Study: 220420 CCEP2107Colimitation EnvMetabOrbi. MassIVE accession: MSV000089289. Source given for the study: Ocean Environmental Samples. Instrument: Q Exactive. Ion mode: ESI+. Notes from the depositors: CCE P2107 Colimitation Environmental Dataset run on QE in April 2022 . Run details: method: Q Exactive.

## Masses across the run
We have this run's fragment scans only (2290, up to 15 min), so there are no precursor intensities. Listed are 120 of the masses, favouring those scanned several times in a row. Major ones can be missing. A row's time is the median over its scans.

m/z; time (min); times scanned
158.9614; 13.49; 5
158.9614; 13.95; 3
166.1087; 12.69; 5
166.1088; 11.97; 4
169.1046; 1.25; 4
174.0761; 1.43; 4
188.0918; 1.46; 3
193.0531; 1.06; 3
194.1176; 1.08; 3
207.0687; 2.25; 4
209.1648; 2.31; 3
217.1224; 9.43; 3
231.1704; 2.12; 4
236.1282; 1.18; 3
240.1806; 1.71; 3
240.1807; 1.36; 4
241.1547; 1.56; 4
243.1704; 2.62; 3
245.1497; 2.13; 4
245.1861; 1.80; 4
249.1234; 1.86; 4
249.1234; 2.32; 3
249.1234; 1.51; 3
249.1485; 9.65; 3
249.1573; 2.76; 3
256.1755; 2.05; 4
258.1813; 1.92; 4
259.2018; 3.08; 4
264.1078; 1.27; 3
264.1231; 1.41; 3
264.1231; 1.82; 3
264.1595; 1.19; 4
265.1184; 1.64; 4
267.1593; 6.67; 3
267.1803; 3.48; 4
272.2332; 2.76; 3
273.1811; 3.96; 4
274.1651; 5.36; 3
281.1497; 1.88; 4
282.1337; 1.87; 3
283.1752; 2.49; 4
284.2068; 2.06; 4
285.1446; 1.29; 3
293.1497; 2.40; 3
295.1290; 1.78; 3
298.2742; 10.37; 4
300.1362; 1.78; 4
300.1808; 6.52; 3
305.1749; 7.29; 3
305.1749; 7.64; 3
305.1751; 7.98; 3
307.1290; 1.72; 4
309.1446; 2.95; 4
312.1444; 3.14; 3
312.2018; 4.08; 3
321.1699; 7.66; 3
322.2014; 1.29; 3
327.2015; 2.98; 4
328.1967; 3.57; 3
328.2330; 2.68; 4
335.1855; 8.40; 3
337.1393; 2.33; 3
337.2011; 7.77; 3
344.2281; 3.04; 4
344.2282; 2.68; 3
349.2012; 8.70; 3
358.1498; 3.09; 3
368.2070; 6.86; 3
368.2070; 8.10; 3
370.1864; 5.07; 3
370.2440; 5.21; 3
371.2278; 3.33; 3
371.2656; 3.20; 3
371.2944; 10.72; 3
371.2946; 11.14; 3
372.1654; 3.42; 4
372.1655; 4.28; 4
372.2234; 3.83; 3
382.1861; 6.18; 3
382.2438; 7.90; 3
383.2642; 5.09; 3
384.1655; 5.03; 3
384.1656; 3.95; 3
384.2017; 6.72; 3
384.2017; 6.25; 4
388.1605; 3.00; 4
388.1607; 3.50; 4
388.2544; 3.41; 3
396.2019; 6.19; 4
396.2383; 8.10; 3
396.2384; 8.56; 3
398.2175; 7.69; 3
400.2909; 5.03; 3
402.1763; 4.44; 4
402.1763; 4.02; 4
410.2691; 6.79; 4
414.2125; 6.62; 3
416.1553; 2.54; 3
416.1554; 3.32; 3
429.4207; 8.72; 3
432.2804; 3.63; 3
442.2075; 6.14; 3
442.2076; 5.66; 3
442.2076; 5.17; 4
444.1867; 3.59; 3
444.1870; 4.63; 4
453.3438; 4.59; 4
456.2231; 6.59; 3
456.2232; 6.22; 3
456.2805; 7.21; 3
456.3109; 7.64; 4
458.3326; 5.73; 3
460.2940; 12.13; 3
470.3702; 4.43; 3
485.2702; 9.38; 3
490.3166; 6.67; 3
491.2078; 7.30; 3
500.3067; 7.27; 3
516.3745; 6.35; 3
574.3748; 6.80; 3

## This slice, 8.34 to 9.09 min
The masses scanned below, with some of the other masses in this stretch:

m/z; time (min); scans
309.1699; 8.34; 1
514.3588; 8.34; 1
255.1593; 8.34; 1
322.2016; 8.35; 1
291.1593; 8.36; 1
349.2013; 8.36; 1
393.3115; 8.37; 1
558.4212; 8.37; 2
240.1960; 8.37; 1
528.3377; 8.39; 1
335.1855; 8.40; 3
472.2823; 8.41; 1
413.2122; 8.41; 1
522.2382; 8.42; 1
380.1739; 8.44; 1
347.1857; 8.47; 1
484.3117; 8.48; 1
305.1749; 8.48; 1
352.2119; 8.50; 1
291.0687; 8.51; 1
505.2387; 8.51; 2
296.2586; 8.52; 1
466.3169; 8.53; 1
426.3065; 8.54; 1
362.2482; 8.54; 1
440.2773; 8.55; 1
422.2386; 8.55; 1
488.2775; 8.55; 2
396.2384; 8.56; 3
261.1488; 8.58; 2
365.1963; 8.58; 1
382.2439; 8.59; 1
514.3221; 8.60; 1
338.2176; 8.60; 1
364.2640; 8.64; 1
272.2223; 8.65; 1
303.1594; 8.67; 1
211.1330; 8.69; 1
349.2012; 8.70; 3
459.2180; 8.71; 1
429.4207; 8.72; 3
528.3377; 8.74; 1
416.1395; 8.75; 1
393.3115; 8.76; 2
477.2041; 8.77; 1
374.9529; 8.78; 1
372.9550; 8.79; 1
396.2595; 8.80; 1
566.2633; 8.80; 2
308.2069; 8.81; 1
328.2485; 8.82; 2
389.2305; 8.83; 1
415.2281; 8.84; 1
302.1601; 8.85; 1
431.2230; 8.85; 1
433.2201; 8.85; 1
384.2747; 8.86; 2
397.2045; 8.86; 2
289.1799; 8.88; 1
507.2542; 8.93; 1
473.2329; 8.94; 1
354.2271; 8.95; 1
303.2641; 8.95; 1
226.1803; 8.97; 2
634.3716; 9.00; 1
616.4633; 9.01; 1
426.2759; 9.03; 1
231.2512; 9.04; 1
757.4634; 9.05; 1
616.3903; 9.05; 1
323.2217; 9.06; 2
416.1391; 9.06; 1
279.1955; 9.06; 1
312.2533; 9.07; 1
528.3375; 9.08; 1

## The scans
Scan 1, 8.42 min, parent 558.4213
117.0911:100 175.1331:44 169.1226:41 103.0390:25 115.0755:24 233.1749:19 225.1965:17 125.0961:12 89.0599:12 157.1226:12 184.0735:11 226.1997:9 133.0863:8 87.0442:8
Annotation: Tentatively PPG (9), CC(O)COC(C)COC(C)COC(C)COC(C)COC(C)COC(C)COC(C)COC(C)CO (C27H56O10, [M+NH4]+). This scan alone may not settle the call.
Ranked candidates for C27H56O10 [M+NH4]+: PPG (9), CC(O)COC(C)COC(C)COC(C)COC(C)COC(C)COC(C)COC(C)COC(C)CO, p=0.59; something else, p=0.41
Peak formulas, by exact mass: 233.1749 C12H25O4+; 175.1331 C9H19O3+; 169.1226 C10H17O2+; 157.1226 C9H17O2+; 133.0863 C6H13O3+; 125.0961 C8H13O+; 117.0911 C6H13O2+; 115.0755 C6H11O2+; 103.0390 C4H7O3+; 89.0599 C4H9O2+; 87.0442 C4H7O2+

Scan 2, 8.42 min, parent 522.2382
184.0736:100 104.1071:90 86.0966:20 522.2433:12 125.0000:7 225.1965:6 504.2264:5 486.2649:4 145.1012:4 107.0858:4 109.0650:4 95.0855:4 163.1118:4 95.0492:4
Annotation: Fragments with one fitting formula: 104.1071 C5H14NO+, 86.0966 C5H12N+. Possible markers: 104.1071 (choline).

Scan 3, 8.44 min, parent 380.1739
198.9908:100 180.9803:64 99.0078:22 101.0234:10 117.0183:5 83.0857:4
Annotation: Tentatively Dicyclohexyl sulfosuccinate, O=C(CC(C(=O)OC1CCCCC1)S(=O)(=O)O)OC1CCCCC1 (C16H26O7S, [M+NH4]+). Likely class: Fatty Acyls.
Ranked candidates for C16H26O7S [M+NH4]+: Dicyclohexyl sulfosuccinate, O=C(CC(C(=O)OC1CCCCC1)S(=O)(=O)O)OC1CCCCC1, p=0.65; something else, p=0.35
Peak formulas, by exact mass: 198.9908 C4H7O7S+; 180.9803 C4H5O6S+; 117.0183 C4H5O4+; 101.0234 C4H5O3+; 99.0078 C4H3O3+

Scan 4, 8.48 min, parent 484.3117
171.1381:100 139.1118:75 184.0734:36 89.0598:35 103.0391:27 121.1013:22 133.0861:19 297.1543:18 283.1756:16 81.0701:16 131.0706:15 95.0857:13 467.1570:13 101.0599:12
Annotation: Fragments with one fitting formula: 171.1381 C10H19O2+, 139.1118 C9H15O+, 133.0861 C6H13O3+, 131.0706 C6H11O3+, 121.1013 C9H13+, 103.0391 C4H7O3+, 101.0599 C5H9O2+, 95.0857 C7H11+, 89.0598 C4H9O2+, 81.0701 C6H9+. Possible markers: 133.0861 (polyethylene glycol unit), 89.0598 (polyethylene glycol unit).

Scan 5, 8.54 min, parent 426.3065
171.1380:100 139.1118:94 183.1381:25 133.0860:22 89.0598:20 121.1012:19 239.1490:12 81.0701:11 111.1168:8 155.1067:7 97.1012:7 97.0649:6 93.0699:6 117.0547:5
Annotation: C20H44NO8+; most likely C20H40O8 as [M+NH4]+. No structure assigned.
Peak formulas, by exact mass: 239.1490 C10H23O6+; 183.1381 C11H19O2+; 171.1380 C10H19O2+; 155.1067 C9H15O2+; 139.1118 C9H15O+; 133.0860 C6H13O3+; 121.1012 C9H13+; 117.0547 C5H9O3+; 111.1168 C8H15+; 97.1012 C7H13+; 97.0649 C6H9O+; 93.0699 C7H9+; 89.0598 C4H9O2+; 81.0701 C6H9+

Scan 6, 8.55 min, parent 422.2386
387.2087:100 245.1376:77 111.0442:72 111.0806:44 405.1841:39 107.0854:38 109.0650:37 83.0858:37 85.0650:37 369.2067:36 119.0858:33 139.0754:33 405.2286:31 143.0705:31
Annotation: Fragments with one fitting formula: 143.0705 C7H11O3+, 139.0754 C8H11O2+, 119.0858 C9H11+, 111.0806 C7H11O+, 111.0442 C6H7O2+, 109.0650 C7H9O+, 107.0854 C8H11+, 85.0650 C5H9O+, 83.0858 C6H11+.

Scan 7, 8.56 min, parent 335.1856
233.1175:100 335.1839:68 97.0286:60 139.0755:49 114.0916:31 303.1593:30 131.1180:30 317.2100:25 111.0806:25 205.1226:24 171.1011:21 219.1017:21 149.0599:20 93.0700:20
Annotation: C19H27O5+; most likely C19H26O5 as [M+H]+. No structure assigned.
Peak formulas, by exact mass: 335.1839 C19H27O5+ (precursor); 303.1593 C18H23O4+; 233.1175 C14H17O3+; 219.1017 C13H15O3+; 205.1226 C13H17O2+; 171.1011 C9H15O3+; 149.0599 C9H9O2+; 139.0755 C8H11O2+; 111.0806 C7H11O+; 97.0286 C5H5O2+; 93.0700 C7H9+

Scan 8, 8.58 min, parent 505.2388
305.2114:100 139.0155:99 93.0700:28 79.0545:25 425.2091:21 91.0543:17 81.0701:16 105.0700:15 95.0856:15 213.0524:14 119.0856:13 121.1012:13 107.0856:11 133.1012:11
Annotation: Fragments with one fitting formula: 133.1012 C10H13+, 121.1012 C9H13+, 119.0856 C9H11+, 107.0856 C8H11+, 105.0700 C8H9+, 95.0856 C7H11+, 93.0700 C7H9+, 91.0543 C7H7+, 81.0701 C6H9+, 79.0545 C6H7+. Possible markers: 91.0543 (benzyl or tropylium).

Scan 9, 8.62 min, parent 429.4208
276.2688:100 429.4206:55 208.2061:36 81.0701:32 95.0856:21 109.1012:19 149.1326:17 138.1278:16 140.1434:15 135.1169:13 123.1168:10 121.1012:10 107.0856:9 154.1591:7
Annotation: Tentatively CC(C)=CCNCCCCN(CC=C(C)C)CC1C(C)=CCC2C(C)(C)CCCC12C or a related isomer (C29H52N2, [M+H]+).
Ranked candidates for C29H52N2 [M+H]+: CC(C)=CCNCCCCN(CC=C(C)C)CC1C(C)=CCC2C(C)(C)CCCC12C, p=0.19; CC(C)=CCCC(C)=CCCC(C)=CCNCCCCNCC=C(C)CCC=C(C)C (in silico), p=0.10; something else, p=0.71
Peak formulas, by exact mass: 429.4206 C29H53N2+ (precursor); 276.2688 C19H34N+; 208.2061 C14H26N+; 154.1591 C10H20N+; 149.1326 C11H17+; 140.1434 C9H18N+; 138.1278 C9H16N+; 135.1169 C10H15+; 123.1168 C9H15+; 121.1012 C9H13+; 109.1012 C8H13+; 107.0856 C8H11+; 95.0856 C7H11+; 81.0701 C6H9+

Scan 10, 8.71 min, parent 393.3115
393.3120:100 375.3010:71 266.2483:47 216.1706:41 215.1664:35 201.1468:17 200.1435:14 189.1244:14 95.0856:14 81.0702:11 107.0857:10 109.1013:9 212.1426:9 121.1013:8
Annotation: Tentative composition C23H41N2O3+.
Ranked candidates for C23H40N2O3 [M+H]+: CC12CCC(O)CC1CCC1C2CCC2(C)C(C=NOCCCN)CCC12O, p=0.07; CCC(CC=NOCCN)C1(C)CCC2C(CCC3CC(O)CCC32C)C1=O, p=0.06; CC12CCC(O)CC1CCC1C2CCC2(C)C(CC=NOCCN)CCC12O, p=0.05; something else, p=0.82
Peak formulas, by exact mass: 393.3120 C23H41N2O3+ (precursor); 375.3010 C23H39N2O2+; 266.2483 C17H32NO+; 215.1664 C15H21N+•; 212.1426 C15H18N+; 200.1435 C14H18N+; 189.1244 C8H17N2O3+; 121.1013 C9H13+; 109.1013 C8H13+; 107.0857 C8H11+; 95.0856 C7H11+; 81.0702 C6H9+

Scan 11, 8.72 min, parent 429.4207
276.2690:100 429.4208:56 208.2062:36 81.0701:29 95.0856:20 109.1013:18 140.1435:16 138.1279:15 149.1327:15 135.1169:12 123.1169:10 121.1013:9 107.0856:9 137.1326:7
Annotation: Tentatively CC(C)=CCNCCCCN(CC=C(C)C)CC1C(C)=CCC2C(C)(C)CCCC12C or a related isomer (C29H52N2, [M+H]+).
Ranked candidates for C29H52N2 [M+H]+: CC(C)=CCNCCCCN(CC=C(C)C)CC1C(C)=CCC2C(C)(C)CCCC12C, p=0.19; CC(C)=CCCC(C)=CCCC(C)=CCNCCCCNCC=C(C)CCC=C(C)C (in silico), p=0.10; something else, p=0.71
Peak formulas, by exact mass: 429.4208 C29H53N2+ (precursor); 276.2690 C19H34N+; 208.2062 C14H26N+; 149.1327 C11H17+; 140.1435 C9H18N+; 138.1279 C9H16N+; 137.1326 C10H17+; 135.1169 C10H15+; 123.1169 C9H15+; 121.1013 C9H13+; 109.1013 C8H13+; 107.0856 C8H11+; 95.0856 C7H11+; 81.0701 C6H9+

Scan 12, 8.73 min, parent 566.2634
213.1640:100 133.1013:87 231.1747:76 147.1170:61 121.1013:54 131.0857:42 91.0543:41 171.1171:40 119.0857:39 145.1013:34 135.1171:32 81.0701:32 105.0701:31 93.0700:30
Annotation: Tentatively the lipid SQMG 16:4 (C25H40O11S, [M+NH4]+).
Peak formulas, by exact mass: 231.1747 C16H23O+; 213.1640 C16H21+; 171.1171 C13H15+; 147.1170 C11H15+; 145.1013 C11H13+; 135.1171 C10H15+; 133.1013 C10H13+; 131.0857 C10H11+; 121.1013 C9H13+; 119.0857 C9H11+; 105.0701 C8H9+; 93.0700 C7H9+; 91.0543 C7H7+; 81.0701 C6H9+

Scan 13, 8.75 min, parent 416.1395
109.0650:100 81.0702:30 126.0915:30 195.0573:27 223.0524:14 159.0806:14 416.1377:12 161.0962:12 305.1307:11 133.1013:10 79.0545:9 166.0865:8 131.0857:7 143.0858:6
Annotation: Tentative composition C20H28Cl2NO4+.
Peak formulas, by exact mass: 416.1377 C20H28Cl2NO4+ (precursor); 305.1307 C18H22ClO2+; 223.0524 C12H12ClO2+; 195.0573 C11H12ClO+; 166.0865 C9H12NO2+; 161.0962 C11H13O+; 159.0806 C11H11O+; 143.0858 C11H11+; 133.1013 C10H13+; 131.0857 C10H11+; 126.0915 C7H12NO+; 109.0650 C7H9O+; 81.0702 C6H9+; 79.0545 C6H7+

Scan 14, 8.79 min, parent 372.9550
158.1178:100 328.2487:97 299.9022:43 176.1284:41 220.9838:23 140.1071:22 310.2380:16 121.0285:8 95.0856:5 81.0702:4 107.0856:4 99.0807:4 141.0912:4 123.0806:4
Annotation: Tentative composition C13H15Br2N2O+. Some main peaks are unassigned, so the spectrum may be mixed.

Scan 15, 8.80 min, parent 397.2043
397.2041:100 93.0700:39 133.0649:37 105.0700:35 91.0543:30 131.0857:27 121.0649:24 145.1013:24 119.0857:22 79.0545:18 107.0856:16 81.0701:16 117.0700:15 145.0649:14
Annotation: Tentative formulas, best first: C21H33O5S+ 0.22; C24H30ClN2O+ 0.21. Fragments with one fitting formula: 145.1013 C11H13+, 131.0857 C10H11+, 121.0649 C8H9O+, 119.0857 C9H11+, 117.0700 C9H9+, 107.0856 C8H11+, 105.0700 C8H9+, 93.0700 C7H9+, 91.0543 C7H7+, 81.0701 C6H9+, 79.0545 C6H7+. Possible markers: 91.0543 (benzyl or tropylium).

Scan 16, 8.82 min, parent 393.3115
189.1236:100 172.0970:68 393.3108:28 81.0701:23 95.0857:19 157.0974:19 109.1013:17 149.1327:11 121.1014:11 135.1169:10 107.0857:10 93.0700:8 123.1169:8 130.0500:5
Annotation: Composition C23H41N2O3+; not identified further. This scan alone may not settle the call.
Peak formulas, by exact mass: 393.3108 C23H41N2O3+ (precursor); 189.1236 C8H17N2O3+; 172.0970 C8H14NO3+; 157.0974 C7H13N2O2+; 149.1327 C11H17+; 135.1169 C10H15+; 130.0500 C5H8NO3+; 123.1169 C9H15+; 121.1014 C9H13+; 109.1013 C8H13+; 107.0857 C8H11+; 95.0857 C7H11+; 93.0700 C7H9+; 81.0701 C6H9+

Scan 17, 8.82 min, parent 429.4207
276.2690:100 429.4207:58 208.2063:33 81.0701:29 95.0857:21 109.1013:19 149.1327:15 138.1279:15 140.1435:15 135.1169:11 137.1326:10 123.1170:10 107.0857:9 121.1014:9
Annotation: Tentatively CC(C)=CCNCCCCN(CC=C(C)C)CC1C(C)=CCC2C(C)(C)CCCC12C or a related isomer (C29H52N2, [M+H]+).
Ranked candidates for C29H52N2 [M+H]+: CC(C)=CCNCCCCN(CC=C(C)C)CC1C(C)=CCC2C(C)(C)CCCC12C, p=0.19; CC(C)=CCCC(C)=CCCC(C)=CCNCCCCNCC=C(C)CCC=C(C)C (in silico), p=0.10; something else, p=0.71
Peak formulas, by exact mass: 429.4207 C29H53N2+ (precursor); 276.2690 C19H34N+; 208.2063 C14H26N+; 149.1327 C11H17+; 140.1435 C9H18N+; 138.1279 C9H16N+; 137.1326 C10H17+; 135.1169 C10H15+; 123.1170 C9H15+; 121.1014 C9H13+; 109.1013 C8H13+; 107.0857 C8H11+; 95.0857 C7H11+; 81.0701 C6H9+

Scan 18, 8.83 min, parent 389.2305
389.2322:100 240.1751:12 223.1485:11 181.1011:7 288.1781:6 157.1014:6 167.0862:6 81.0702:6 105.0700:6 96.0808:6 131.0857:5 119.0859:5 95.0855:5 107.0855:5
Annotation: C21H34NaO5+; most likely C21H34O5 as [M+Na]+. No structure assigned.
Peak formulas, by exact mass: 389.2322 C21H34NaO5+ (precursor); 181.1011 C14H13+; 167.0862 C13H11+; 157.1014 C12H13+; 131.0857 C10H11+; 119.0859 C9H11+; 107.0855 C8H11+; 105.0700 C8H9+; 95.0855 C7H11+; 81.0702 C6H9+

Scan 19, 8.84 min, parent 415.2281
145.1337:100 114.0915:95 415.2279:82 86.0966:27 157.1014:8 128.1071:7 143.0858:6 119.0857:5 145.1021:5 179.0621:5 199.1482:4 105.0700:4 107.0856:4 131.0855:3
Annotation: Fragments with one fitting formula: 157.1014 C12H13+, 145.1337 C7H17N2O+, 143.0858 C11H11+, 128.1071 C7H14NO+, 119.0857 C9H11+, 114.0915 C6H12NO+, 86.0966 C5H12N+. Possible markers: 86.0966 (leucine or isoleucine immonium).

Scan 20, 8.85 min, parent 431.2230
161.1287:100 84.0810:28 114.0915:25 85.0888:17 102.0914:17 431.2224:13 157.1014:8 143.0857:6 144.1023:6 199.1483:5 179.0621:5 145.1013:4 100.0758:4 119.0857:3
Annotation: Tentative formulas, best first: C22H37Cl2N2O2+ 0.09. Fragments with one fitting formula: 161.1287 C7H17N2O2+, 157.1014 C12H13+, 144.1023 C7H14NO2+, 143.0857 C11H11+, 114.0915 C6H12NO+, 102.0914 C5H12NO+, 84.0810 C5H10N+. Possible markers: 84.0810 (lysine or pipecolate immonium).

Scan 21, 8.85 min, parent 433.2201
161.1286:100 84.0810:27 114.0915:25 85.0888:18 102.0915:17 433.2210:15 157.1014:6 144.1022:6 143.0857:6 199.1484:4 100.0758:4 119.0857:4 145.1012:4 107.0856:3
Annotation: Tentative formulas, best first: C20H29N6O5+ 0.08. Fragments with one fitting formula: 161.1286 C7H17N2O2+, 157.1014 C12H13+, 144.1022 C7H14NO2+, 143.0857 C11H11+, 114.0915 C6H12NO+, 102.0915 C5H12NO+, 84.0810 C5H10N+. Possible markers: 84.0810 (lysine or pipecolate immonium).

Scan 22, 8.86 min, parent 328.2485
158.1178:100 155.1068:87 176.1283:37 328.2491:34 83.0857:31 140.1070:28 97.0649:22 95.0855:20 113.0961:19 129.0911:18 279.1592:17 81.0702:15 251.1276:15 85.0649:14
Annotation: Likely CC(C)CC1NC(=O)CCCCCCCC(C)OC(=O)CC1O or a close isomer (C18H33NO4, [M+H]+).
Peak formulas, by exact mass: 328.2491 C18H34NO4+ (precursor); 176.1283 C8H18NO3+; 158.1178 C8H16NO2+; 155.1068 C9H15O2+; 140.1070 C8H14NO+; 129.0911 C7H13O2+; 113.0961 C7H13O+; 97.0649 C6H9O+; 95.0855 C7H11+; 85.0649 C5H9O+; 83.0857 C6H11+; 81.0702 C6H9+

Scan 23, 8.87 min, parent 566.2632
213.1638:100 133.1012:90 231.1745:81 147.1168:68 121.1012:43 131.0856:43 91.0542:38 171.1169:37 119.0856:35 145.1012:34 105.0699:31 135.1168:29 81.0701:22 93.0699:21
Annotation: Tentatively the lipid SQMG 16:4 (C25H40O11S, [M+NH4]+).
Peak formulas, by exact mass: 231.1745 C16H23O+; 213.1638 C16H21+; 171.1169 C13H15+; 147.1168 C11H15+; 145.1012 C11H13+; 135.1168 C10H15+; 133.1012 C10H13+; 131.0856 C10H11+; 121.1012 C9H13+; 119.0856 C9H11+; 105.0699 C8H9+; 93.0699 C7H9+; 91.0542 C7H7+; 81.0701 C6H9+

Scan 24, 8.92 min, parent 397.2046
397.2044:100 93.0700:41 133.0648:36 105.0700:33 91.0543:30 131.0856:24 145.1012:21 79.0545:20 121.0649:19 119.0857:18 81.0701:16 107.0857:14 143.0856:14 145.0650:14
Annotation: Tentative formulas, best first: C21H33O5S+ 0.90. Assuming C21H33O5S+: peaks explained: 145.1012 C11H13+, 145.0650 C10H9O+, 143.0856 C11H11+, 133.0648 C9H9O+, 131.0856 C10H11+, 121.0649 C8H9O+, 119.0857 C9H11+, 107.0857 C8H11+, 105.0700 C8H9+, 93.0700 C7H9+, 91.0543 C7H7+, 81.0701 C6H9+, 79.0545 C6H7+.

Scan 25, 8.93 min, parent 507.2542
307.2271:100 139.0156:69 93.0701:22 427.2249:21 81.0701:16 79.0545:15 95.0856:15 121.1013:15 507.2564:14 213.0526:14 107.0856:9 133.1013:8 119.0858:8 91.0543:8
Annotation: Fragments with one fitting formula: 133.1013 C10H13+, 121.1013 C9H13+, 119.0858 C9H11+, 107.0856 C8H11+, 95.0856 C7H11+, 93.0701 C7H9+, 91.0543 C7H7+, 81.0701 C6H9+, 79.0545 C6H7+.

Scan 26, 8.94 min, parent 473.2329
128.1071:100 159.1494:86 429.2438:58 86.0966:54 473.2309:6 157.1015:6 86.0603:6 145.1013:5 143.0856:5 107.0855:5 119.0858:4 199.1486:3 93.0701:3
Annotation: Tentative formulas, best first: C23H33N6O3S+ 0.23. Losses from the precursor: CO2 to 429.2438. Fragments with one fitting formula: 159.1494 C8H19N2O+, 157.1015 C12H13+, 145.1013 C11H13+, 128.1071 C7H14NO+, 86.0966 C5H12N+, 86.0603 C4H8NO+. Possible markers: 86.0966 (leucine or isoleucine immonium).

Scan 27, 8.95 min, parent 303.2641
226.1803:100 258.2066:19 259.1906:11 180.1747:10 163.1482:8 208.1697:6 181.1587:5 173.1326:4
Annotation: Tentative composition C16H35N2O3+.
Peak formulas, by exact mass: 258.2066 C14H28NO3+; 226.1803 C13H24NO2+; 208.1697 C13H22NO+; 163.1482 C12H19+

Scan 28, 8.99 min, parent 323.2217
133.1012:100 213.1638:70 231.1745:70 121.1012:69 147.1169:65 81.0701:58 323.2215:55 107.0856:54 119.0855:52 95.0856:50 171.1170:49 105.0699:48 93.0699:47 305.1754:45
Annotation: Tentatively the lipid MG 16:4 (C19H30O4, [M+H]+).
Peak formulas, by exact mass: 323.2215 C19H31O4+ (precursor); 231.1745 C16H23O+; 213.1638 C16H21+; 171.1170 C13H15+; 147.1169 C11H15+; 133.1012 C10H13+; 121.1012 C9H13+; 119.0855 C9H11+; 107.0856 C8H11+; 105.0699 C8H9+; 95.0856 C7H11+; 93.0699 C7H9+; 81.0701 C6H9+

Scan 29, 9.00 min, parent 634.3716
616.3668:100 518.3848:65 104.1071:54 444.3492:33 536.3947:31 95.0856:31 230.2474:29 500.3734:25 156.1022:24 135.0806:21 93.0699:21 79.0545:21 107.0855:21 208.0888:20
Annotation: Tentative composition C36H53NNaO7+. The call may need more than this one scan.
Peak formulas, by exact mass: 500.3734 C31H50NO4+; 230.2474 C14H32NO+; 208.0888 C15H12O+•; 156.1022 C8H14NO2+; 135.0806 C9H11O+; 107.0855 C8H11+; 104.1071 C5H14NO+; 95.0856 C7H11+; 93.0699 C7H9+; 79.0545 C6H7+

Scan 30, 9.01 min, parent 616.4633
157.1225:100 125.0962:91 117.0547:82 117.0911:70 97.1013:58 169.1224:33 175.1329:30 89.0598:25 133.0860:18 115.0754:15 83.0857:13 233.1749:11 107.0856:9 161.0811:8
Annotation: Tentatively PPG (10), CC(O)COC(C)COC(C)COC(C)COC(C)COC(C)COC(C)COC(C)COC(C)COC(C)CO or a related isomer (C30H62O11, [M+NH4]+).
Peak formulas, by exact mass: 233.1749 C12H25O4+; 175.1329 C9H19O3+; 169.1224 C10H17O2+; 161.0811 C7H13O4+; 157.1225 C9H17O2+; 133.0860 C6H13O3+; 125.0962 C8H13O+; 117.0911 C6H13O2+; 117.0547 C5H9O3+; 115.0754 C6H11O2+; 107.0856 C8H11+; 97.1013 C7H13+; 89.0598 C4H9O2+; 83.0857 C6H11+

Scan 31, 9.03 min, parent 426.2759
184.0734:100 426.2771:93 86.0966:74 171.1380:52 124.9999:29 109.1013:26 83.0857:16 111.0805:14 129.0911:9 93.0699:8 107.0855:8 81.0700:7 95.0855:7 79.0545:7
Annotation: Tentative composition C23H41NO4P+.
Peak formulas, by exact mass: 426.2771 C23H41NO4P+ (precursor); 184.0734 C5H15NO4P+; 124.9999 C2H6O4P+; 111.0805 C7H11O+; 109.1013 C8H13+; 107.0855 C8H11+; 95.0855 C7H11+; 93.0699 C7H9+; 86.0966 C5H12N+; 83.0857 C6H11+; 81.0700 C6H9+; 79.0545 C6H7+

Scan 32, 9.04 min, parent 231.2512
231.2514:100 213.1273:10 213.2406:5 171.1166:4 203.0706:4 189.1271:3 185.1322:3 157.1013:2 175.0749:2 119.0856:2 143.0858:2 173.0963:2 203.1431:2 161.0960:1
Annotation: Losses from the precursor: H2O to 213.2406.

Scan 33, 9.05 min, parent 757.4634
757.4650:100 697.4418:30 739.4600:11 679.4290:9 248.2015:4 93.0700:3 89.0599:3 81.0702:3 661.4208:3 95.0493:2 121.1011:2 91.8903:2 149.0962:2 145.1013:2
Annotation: C42H65N2O10+; most likely C42H64N2O10 as [M+H]+. No structure assigned.
Peak formulas, by exact mass: 757.4650 C42H65N2O10+ (precursor); 697.4418 C40H61N2O8+; 679.4290 C37H61NO10+•; 661.4208 C40H57N2O6+; 248.2015 C16H26NO+; 149.0962 C10H13O+; 145.1013 C11H13+; 121.1011 C9H13+; 95.0493 C6H7O+; 93.0700 C7H9+; 81.0702 C6H9+

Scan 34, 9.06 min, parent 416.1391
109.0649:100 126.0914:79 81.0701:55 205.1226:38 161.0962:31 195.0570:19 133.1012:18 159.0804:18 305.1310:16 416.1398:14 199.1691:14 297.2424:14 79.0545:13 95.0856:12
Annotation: Tentative composition C20H28Cl2NO4+.
Peak formulas, by exact mass: 416.1398 C20H28Cl2NO4+ (precursor); 305.1310 C18H22ClO2+; 205.1226 C13H17O2+; 199.1691 C12H23O2+; 195.0570 C11H12ClO+; 161.0962 C11H13O+; 159.0804 C11H11O+; 133.1012 C10H13+; 126.0914 C7H12NO+; 109.0649 C7H9O+; 95.0856 C7H11+; 81.0701 C6H9+; 79.0545 C6H7+

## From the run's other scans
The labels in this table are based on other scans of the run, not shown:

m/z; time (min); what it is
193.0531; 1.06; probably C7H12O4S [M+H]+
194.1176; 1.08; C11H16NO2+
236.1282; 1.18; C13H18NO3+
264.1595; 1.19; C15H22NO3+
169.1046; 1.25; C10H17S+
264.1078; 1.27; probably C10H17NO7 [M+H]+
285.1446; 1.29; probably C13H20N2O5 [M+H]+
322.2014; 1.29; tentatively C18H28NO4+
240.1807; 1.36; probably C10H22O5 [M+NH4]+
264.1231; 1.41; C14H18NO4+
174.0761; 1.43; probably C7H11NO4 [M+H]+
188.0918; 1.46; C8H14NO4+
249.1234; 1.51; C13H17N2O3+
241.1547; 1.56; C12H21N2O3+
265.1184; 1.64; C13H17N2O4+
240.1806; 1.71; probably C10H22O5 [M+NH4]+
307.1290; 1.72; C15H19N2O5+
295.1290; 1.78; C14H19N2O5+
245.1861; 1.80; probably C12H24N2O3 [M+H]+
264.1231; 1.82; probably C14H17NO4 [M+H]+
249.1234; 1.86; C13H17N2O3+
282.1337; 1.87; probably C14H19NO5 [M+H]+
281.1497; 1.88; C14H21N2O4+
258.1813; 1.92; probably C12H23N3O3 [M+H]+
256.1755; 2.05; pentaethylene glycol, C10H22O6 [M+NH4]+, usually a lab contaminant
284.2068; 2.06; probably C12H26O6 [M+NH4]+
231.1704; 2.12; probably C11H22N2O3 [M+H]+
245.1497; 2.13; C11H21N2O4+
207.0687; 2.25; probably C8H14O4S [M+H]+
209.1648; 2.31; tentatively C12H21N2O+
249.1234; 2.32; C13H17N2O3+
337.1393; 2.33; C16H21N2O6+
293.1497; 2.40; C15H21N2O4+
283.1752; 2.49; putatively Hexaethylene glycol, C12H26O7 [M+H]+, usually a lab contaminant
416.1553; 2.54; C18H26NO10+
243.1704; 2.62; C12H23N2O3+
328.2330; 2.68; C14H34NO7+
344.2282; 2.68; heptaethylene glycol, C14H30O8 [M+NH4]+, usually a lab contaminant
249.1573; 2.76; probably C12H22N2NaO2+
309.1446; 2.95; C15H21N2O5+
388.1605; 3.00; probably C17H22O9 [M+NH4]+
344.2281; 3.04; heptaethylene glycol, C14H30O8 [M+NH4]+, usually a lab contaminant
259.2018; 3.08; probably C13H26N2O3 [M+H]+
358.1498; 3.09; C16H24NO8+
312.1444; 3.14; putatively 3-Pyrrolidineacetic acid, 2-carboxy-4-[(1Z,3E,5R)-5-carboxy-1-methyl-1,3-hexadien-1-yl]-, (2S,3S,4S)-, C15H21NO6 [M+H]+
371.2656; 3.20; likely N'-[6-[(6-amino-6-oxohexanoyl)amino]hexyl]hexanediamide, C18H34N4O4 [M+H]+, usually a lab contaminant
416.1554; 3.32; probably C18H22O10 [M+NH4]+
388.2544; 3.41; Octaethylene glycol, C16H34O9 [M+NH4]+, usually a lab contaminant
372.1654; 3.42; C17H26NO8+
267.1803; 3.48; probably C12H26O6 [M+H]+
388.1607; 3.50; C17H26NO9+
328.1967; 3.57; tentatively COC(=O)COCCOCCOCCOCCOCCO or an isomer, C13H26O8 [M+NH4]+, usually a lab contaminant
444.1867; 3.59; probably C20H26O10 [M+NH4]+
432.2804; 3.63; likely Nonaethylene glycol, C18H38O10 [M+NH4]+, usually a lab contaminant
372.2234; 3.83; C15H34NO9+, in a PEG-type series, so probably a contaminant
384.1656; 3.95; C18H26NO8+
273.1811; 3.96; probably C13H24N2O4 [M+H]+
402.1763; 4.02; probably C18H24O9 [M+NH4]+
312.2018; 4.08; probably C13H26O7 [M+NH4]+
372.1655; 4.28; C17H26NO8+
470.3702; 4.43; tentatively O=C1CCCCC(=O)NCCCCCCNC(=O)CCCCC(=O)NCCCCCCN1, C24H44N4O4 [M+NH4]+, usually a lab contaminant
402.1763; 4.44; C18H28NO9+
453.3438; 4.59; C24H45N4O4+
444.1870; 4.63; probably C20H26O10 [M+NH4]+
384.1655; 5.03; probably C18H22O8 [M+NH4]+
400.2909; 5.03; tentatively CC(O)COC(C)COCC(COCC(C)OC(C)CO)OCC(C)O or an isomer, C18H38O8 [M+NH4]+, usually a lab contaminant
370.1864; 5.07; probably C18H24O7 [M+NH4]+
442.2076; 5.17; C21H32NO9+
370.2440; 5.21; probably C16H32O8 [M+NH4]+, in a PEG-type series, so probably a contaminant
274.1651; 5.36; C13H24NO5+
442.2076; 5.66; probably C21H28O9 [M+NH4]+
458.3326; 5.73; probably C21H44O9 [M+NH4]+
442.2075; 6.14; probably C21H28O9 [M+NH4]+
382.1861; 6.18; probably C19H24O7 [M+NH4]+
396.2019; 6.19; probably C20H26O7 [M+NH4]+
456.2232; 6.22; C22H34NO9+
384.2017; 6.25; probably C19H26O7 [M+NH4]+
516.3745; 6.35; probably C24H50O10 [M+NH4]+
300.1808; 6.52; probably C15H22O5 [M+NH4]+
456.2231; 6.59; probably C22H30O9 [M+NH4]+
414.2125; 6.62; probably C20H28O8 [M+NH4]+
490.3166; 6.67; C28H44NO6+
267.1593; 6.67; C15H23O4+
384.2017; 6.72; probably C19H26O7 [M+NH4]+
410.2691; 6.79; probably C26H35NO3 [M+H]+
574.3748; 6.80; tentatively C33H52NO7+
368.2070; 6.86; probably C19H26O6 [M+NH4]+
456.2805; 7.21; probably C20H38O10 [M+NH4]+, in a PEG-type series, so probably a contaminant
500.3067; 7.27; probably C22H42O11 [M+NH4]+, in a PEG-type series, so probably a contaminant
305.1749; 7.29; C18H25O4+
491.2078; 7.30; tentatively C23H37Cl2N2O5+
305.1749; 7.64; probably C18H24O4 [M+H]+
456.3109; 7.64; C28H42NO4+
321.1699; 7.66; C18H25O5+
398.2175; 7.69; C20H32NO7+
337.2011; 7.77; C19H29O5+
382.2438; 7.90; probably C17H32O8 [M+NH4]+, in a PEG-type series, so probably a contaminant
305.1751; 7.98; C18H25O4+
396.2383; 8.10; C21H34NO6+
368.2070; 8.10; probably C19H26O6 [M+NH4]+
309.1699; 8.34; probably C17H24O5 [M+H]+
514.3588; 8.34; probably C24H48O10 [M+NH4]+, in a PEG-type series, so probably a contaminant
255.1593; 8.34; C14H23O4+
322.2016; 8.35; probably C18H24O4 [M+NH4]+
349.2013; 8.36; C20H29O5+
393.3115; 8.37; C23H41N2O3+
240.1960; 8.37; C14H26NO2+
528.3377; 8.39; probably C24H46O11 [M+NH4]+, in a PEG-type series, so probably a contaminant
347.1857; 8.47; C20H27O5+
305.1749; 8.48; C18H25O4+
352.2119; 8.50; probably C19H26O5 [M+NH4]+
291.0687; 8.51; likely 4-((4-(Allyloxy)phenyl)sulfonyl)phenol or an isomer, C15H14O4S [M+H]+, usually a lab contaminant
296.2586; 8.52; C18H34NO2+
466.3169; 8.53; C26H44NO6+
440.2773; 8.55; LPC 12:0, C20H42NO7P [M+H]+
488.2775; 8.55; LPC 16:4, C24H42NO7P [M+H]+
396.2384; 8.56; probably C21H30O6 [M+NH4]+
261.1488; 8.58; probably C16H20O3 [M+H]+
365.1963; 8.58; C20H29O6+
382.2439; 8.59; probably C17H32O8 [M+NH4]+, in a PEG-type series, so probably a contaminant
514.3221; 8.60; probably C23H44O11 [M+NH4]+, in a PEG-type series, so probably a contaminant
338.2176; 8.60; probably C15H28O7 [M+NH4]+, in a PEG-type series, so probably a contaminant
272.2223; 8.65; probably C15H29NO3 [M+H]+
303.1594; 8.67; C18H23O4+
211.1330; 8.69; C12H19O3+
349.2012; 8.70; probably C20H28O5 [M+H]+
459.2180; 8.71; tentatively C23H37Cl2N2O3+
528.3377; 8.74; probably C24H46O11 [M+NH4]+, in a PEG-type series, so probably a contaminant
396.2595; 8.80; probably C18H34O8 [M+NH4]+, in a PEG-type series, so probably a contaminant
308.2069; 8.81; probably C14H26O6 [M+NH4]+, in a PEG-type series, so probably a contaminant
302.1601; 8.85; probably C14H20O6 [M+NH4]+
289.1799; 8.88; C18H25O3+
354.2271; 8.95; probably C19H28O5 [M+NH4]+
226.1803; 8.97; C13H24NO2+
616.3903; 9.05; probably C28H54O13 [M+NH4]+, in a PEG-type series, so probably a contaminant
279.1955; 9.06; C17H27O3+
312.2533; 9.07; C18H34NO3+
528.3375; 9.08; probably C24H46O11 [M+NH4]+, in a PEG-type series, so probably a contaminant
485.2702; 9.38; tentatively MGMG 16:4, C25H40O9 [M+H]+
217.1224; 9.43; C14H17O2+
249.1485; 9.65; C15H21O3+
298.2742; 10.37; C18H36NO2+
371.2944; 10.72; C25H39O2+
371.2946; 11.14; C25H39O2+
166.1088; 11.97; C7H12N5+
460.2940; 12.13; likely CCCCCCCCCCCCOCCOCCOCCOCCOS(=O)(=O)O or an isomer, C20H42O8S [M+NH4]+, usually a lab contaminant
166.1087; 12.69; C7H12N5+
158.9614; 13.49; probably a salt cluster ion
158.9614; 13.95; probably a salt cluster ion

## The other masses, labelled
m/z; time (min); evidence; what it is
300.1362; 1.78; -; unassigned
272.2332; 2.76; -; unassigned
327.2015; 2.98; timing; probably [M+H]+ of the molecule that gives 344.2281 (heptaethylene glycol), usually a lab contaminant
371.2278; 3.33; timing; probably [M+H]+ of the molecule that gives 388.2544 (Octaethylene glycol), usually a lab contaminant
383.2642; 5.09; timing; probably [M+H]+ of the molecule that gives 400.2909 (tentatively CC(O)COC(C)COCC(COCC(C)OC(C)CO)OCC(C)O or an isomer), usually a lab contaminant
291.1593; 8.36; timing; probably [M+H-H2O]+ of the molecule that gives 309.1699 (C17H24O5)
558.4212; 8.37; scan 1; tentatively PPG (9), C27H56O10 [M+NH4]+, usually a lab contaminant
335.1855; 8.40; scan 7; probably C19H26O5 [M+H]+
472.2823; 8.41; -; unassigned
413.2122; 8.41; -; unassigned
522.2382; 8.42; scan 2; unassigned
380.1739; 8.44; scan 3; tentatively Dicyclohexyl sulfosuccinate, C16H26O7S [M+NH4]+, usually a lab contaminant
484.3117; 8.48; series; probably an ethoxylated polymer, one of a series 44.026 Da apart in neutral mass
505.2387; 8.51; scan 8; unassigned
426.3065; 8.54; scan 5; probably C20H40O8 [M+NH4]+, in a PEG-type series, so probably a contaminant
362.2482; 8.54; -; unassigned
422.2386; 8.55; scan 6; unassigned
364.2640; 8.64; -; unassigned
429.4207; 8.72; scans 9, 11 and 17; tentatively CC(C)=CCNCCCCN(CC=C(C)C)CC1C(C)=CCC2C(C)(C)CCCC12C or an isomer, C29H52N2 [M+H]+
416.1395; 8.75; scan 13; tentatively C20H28Cl2NO4+
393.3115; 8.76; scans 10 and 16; tentatively C23H41N2O3+
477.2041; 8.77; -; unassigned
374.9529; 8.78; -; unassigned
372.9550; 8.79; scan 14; tentatively C13H15Br2N2O+ (the spectrum may be mixed)
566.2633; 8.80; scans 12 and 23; tentatively SQMG 16:4, C25H40O11S [M+NH4]+
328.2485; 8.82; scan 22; likely CC(C)CC1NC(=O)CCCCCCCC(C)OC(=O)CC1O or an isomer, C18H33NO4 [M+H]+
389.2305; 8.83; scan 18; probably C21H34O5 [M+Na]+
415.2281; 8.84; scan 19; unassigned
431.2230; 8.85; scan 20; unassigned
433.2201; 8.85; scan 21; unassigned
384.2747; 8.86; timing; probably [M+NH4]+ of the molecule that gives 389.2305 (C21H34O5)
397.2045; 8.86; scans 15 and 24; unassigned
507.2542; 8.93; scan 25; unassigned
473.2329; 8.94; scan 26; unassigned
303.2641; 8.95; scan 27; tentatively C16H35N2O3+
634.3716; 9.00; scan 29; tentatively C36H53NNaO7+
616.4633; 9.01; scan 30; tentatively PPG (10) or an isomer, C30H62O11 [M+NH4]+, usually a lab contaminant
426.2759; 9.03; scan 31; tentatively C23H41NO4P+
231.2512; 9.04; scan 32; unassigned
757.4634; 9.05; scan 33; probably C42H64N2O10 [M+H]+
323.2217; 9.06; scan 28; tentatively MG 16:4, C19H30O4 [M+H]+
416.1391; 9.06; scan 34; tentatively C20H28Cl2NO4+

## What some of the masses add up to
- At 3.04 min, 2 masses probably come from one molecule, heptaethylene glycol (C14H30O8), usually a lab contaminant: 344.2281 [M+NH4]+ and 327.2015 [M+H]+.
- At 3.41 min, 2 masses probably come from one molecule, Octaethylene glycol (C16H34O9), usually a lab contaminant: 388.2544 [M+NH4]+ and 371.2278 [M+H]+.
- At 5.03 min, 2 masses probably come from one molecule, tentatively CC(O)COC(C)COCC(COCC(C)OC(C)CO)OCC(C)O or an isomer (C18H38O8), usually a lab contaminant: 400.2909 [M+NH4]+ and 383.2642 [M+H]+.
- At 8.34 min, 2 masses probably come from one molecule, C17H24O5: 309.1699 [M+H]+ and 291.1593 [M+H-H2O]+.
- At 8.83 min, 2 masses probably come from one molecule, C21H34O5: 389.2305 [M+Na]+ and 384.2747 [M+NH4]+.